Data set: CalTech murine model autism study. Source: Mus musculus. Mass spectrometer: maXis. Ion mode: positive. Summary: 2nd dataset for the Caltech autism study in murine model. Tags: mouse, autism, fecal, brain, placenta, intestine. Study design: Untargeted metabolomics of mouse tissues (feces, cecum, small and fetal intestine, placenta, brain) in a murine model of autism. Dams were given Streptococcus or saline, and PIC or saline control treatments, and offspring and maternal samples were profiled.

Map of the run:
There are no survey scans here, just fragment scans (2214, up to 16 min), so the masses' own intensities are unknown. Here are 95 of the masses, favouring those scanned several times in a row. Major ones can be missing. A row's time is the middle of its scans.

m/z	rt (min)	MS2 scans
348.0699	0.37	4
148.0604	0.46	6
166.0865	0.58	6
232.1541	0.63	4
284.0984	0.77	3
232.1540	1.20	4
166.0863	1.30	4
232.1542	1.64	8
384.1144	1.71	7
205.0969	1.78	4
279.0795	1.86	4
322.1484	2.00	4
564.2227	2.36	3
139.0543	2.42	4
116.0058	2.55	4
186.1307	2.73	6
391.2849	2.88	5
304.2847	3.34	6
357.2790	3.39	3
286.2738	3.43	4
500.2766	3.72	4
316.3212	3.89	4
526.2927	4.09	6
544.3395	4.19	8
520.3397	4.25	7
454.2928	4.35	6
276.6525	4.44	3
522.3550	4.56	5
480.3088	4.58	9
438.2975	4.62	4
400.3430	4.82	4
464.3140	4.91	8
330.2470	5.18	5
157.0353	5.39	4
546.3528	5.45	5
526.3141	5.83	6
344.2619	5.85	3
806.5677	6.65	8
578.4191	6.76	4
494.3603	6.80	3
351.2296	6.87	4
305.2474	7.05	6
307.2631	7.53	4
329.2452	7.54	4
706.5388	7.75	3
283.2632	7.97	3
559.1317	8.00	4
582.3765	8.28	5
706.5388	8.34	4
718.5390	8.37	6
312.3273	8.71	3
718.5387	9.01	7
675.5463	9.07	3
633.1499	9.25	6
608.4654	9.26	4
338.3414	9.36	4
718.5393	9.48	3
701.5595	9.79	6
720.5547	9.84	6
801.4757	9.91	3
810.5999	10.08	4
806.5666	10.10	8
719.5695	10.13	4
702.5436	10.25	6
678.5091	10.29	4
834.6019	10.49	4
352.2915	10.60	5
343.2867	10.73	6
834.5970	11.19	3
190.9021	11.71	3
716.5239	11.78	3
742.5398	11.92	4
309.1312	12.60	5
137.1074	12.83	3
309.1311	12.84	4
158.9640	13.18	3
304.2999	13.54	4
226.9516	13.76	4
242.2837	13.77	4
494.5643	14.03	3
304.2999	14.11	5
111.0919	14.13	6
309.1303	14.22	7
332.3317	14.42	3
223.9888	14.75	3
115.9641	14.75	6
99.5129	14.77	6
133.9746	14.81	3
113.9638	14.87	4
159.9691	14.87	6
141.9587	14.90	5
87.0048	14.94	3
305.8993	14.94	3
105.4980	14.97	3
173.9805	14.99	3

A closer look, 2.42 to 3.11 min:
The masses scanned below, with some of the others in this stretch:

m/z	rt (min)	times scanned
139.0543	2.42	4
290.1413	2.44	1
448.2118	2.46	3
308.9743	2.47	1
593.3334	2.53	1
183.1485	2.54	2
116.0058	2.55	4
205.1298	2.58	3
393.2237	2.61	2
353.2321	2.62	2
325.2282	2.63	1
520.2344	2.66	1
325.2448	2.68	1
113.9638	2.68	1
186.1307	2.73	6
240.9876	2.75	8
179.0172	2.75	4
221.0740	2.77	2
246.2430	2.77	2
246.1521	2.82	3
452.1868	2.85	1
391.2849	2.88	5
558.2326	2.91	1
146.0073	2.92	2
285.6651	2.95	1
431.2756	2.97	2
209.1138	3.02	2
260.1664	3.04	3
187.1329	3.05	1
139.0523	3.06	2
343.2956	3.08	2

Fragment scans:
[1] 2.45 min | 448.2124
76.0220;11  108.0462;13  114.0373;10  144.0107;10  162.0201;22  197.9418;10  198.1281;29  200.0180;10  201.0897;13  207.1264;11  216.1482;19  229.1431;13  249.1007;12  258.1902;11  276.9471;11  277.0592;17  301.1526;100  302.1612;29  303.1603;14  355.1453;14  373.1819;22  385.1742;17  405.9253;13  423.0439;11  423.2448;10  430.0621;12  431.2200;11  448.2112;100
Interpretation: Precursor loses C2H5NO2 to 373.1819.

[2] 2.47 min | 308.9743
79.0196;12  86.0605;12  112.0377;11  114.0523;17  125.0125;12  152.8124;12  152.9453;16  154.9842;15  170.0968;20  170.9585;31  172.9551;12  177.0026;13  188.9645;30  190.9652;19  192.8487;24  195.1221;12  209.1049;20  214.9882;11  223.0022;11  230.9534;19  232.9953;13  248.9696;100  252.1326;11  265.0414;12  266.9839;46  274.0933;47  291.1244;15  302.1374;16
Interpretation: Low-mass fragments fit 86.0605 C4H8NO+.

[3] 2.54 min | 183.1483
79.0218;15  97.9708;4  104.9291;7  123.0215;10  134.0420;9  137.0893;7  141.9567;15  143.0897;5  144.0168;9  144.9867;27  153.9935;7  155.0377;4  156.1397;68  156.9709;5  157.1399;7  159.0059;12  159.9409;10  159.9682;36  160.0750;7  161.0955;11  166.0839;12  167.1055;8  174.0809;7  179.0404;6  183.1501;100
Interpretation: Composition C10H19N2O+; not identified further. A better scan would help confirm this.

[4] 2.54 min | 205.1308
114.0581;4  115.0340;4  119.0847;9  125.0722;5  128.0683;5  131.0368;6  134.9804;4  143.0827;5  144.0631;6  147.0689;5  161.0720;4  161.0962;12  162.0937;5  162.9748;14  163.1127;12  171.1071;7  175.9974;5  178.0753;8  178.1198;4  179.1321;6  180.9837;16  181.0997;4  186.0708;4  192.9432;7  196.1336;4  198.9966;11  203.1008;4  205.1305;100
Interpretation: Composition C10H18N2NaO+; not identified further. A better scan would help confirm this.

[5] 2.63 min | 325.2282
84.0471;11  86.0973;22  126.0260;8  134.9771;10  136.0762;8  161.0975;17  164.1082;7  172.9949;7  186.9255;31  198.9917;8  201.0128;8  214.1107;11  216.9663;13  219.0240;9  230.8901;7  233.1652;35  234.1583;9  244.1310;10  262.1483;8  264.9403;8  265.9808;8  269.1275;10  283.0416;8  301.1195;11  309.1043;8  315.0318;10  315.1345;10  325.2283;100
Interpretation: Composition C21H29N2O+; not identified further.

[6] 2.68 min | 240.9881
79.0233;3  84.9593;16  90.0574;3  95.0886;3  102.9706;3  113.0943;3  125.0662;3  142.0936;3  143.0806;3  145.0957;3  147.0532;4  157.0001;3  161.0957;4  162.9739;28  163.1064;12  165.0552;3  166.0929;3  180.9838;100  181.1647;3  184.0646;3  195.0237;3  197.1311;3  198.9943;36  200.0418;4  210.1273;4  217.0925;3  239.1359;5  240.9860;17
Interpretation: Reads as inorganic or metal-containing ion.

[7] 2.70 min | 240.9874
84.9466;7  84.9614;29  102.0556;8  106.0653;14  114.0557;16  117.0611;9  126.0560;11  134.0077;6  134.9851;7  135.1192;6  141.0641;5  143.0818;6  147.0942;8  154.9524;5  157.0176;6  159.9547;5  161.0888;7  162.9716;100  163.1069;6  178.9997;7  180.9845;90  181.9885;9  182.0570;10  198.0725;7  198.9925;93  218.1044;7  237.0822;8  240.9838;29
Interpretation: Reads as inorganic or metal-containing ion.

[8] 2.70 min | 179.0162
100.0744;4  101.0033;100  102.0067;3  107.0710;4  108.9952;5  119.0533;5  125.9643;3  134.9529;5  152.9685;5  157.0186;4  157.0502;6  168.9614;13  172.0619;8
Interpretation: Best ion formula, uncertain: C4H12NaO2S2+. A better scan would help confirm this.
Peak formulas, by exact mass: m/z 101.0033 C2H6NaOS+ (loss of C2H6OS)

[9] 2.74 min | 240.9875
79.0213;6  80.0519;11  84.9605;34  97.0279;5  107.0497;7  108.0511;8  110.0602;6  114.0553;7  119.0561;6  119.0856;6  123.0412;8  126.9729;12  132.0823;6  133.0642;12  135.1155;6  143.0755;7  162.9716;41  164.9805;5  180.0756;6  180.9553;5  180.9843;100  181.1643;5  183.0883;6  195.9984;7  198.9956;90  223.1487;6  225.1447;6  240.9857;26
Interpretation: Reads as inorganic or metal-containing ion.

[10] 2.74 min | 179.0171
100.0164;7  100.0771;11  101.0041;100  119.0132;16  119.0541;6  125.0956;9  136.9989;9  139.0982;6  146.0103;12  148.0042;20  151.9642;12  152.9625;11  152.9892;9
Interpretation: Composition C4H12NaO2S2+; not identified further. A better scan would help confirm this.
Peak formulas, by exact mass: m/z 101.0041 C2H6NaOS+ (loss of C2H6OS)

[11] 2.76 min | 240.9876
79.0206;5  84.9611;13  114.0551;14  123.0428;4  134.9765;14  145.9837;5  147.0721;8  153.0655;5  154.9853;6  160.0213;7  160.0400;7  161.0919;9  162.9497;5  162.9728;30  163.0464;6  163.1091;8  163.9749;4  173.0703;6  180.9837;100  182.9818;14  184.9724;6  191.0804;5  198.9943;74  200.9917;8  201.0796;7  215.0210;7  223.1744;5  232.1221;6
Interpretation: Reads as inorganic or metal-containing ion.

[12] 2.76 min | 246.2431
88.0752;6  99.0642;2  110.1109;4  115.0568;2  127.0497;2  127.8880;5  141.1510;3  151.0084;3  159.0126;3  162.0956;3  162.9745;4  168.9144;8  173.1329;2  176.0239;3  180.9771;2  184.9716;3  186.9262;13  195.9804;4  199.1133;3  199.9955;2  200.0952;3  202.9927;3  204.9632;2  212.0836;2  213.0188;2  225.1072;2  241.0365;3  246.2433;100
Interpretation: Best ion formula, uncertain: C14H32NO2+.

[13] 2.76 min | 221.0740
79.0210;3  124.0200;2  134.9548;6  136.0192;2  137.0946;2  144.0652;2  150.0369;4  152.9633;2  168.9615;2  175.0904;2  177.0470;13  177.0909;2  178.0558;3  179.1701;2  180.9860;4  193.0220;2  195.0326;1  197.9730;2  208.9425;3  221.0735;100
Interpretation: [M+H]+ of C11H12N2OS; best candidate, uncertain: 2-(4-Morpholinyl)benzothiazole, c1ccc2sc(N3CCOCC3)nc2c1.

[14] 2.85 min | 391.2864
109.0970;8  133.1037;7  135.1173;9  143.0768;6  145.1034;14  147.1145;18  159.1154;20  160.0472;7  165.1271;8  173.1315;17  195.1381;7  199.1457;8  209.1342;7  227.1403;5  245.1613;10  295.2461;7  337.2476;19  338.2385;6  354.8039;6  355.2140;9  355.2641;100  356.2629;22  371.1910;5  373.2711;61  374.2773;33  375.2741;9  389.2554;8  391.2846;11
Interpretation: Composition C24H39O4+; not identified further.
Peak formulas, by exact mass: m/z 391.2846 precursor | m/z 373.2711 C24H37O3+ (loss of H2O) | m/z 355.2641 C24H35O2+ (loss of 2 H2O) | m/z 195.1381 C12H19O2+ | m/z 173.1315 C13H17+ | m/z 165.1271 C11H17O+ | m/z 159.1154 C12H15+ | m/z 135.1173 C10H15+

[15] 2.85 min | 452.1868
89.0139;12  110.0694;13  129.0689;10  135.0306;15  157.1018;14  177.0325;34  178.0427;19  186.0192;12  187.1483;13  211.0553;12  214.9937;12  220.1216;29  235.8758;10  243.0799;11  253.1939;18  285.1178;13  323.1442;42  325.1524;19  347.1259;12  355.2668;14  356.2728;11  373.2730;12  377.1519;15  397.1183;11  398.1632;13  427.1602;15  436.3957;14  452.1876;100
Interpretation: Precursor loses C2H5NO2 to 377.1519, C5H7NO3 to 323.1442. Low-mass fragments fit 157.1018 C12H13+.

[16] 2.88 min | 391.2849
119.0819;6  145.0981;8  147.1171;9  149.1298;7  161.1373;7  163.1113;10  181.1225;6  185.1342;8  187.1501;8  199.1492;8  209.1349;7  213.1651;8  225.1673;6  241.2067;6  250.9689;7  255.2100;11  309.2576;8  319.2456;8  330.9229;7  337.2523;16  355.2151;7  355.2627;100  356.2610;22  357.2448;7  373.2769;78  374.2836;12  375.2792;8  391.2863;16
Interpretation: Composition C24H39O4+; not identified further.
Peak formulas, by exact mass: m/z 391.2863 precursor | m/z 355.2627 C24H35O2+ (loss of 2 H2O) | m/z 337.2523 C24H33O+ (loss of 3 H2O) | m/z 309.2576 C23H33+ | m/z 255.2100 C19H27+ | m/z 199.1492 C15H19+ | m/z 181.1225 C11H17O2+ | m/z 163.1113 C11H15O+ | m/z 147.1171 C11H15+
Chance of each structure for C24H38O4 [M+H]+: 3a,7k-chenodeoxy-cholic-acid, CC(CCC(=O)O)C1CCC2C3C(=O)CC4CC(O)CCC4(C)C3CCC12C, p=7% | 3beta-Hydroxy-11-oxo-5beta-cholan-24-oic Acid, CC(CCC(=O)O)C1CCC2C3CCC4CC(O)CCC4(C)C3C(=O)CC12C, p=4% | none of these, p=89%

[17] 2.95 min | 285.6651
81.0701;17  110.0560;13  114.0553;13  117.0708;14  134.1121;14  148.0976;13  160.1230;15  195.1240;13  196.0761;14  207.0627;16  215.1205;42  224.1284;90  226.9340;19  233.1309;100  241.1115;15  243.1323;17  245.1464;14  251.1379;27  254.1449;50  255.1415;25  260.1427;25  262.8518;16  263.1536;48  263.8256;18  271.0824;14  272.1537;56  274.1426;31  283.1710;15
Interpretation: Low-mass fragments fit 81.0701 C6H9+.

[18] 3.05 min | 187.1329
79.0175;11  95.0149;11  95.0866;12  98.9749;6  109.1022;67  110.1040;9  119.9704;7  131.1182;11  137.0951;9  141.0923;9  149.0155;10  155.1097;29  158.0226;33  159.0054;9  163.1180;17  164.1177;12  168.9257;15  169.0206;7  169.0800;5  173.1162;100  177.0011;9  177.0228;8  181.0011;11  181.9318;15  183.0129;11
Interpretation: Likely formula C10H18O3 ([M+H]+, ion C10H19O3+).

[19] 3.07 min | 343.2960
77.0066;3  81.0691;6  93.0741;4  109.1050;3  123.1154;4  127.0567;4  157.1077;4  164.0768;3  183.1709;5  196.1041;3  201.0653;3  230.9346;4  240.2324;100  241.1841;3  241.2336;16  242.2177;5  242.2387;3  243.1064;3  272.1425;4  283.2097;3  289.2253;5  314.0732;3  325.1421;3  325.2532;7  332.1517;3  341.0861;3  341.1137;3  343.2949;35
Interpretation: Composition C19H39N2O3+; not identified further.
Peak formulas, by exact mass: m/z 343.2949 precursor | m/z 240.2324 C15H30NO+ | m/z 81.0691 C6H9+

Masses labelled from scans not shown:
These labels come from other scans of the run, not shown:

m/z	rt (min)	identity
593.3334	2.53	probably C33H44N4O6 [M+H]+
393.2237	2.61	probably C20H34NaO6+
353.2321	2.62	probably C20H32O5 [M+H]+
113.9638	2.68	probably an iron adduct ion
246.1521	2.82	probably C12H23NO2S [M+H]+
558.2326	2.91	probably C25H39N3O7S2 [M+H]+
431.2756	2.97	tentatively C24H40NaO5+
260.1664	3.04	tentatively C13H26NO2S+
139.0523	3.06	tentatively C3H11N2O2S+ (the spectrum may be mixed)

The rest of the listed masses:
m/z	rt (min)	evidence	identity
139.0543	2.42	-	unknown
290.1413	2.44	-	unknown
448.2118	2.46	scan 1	unknown
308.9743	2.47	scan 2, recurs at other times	unknown (perhaps background, or a peak's tail)
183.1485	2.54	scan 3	probably C10H19N2O+
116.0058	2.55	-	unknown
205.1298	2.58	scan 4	probably C10H18N2NaO+
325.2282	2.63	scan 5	probably C21H29N2O+
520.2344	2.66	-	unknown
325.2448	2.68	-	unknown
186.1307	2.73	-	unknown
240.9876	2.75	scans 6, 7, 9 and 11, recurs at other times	probably an inorganic or metal-containing ion (perhaps background, or a peak's tail)
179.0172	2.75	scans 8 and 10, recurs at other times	tentatively C4H12NaO2S2+ (perhaps background, or a peak's tail)
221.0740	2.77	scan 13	tentatively 2-(4-Morpholinyl)benzothiazole, C11H12N2OS [M+H]+, usually a lab contaminant
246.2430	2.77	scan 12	tentatively C14H32NO2+
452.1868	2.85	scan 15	unknown
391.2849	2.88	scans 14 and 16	C24H39O4+
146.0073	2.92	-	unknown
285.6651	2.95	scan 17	unknown
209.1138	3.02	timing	probably [M+Na]+ of the molecule that gives 187.1329 (C10H18O3)
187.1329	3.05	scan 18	probably C10H18O3 [M+H]+
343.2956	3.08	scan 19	C19H39N2O3+

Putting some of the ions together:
- At 3.05 min, 2 masses probably come from one molecule, C10H18O3: 187.1329 [M+H]+ and 209.1138 [M+Na]+.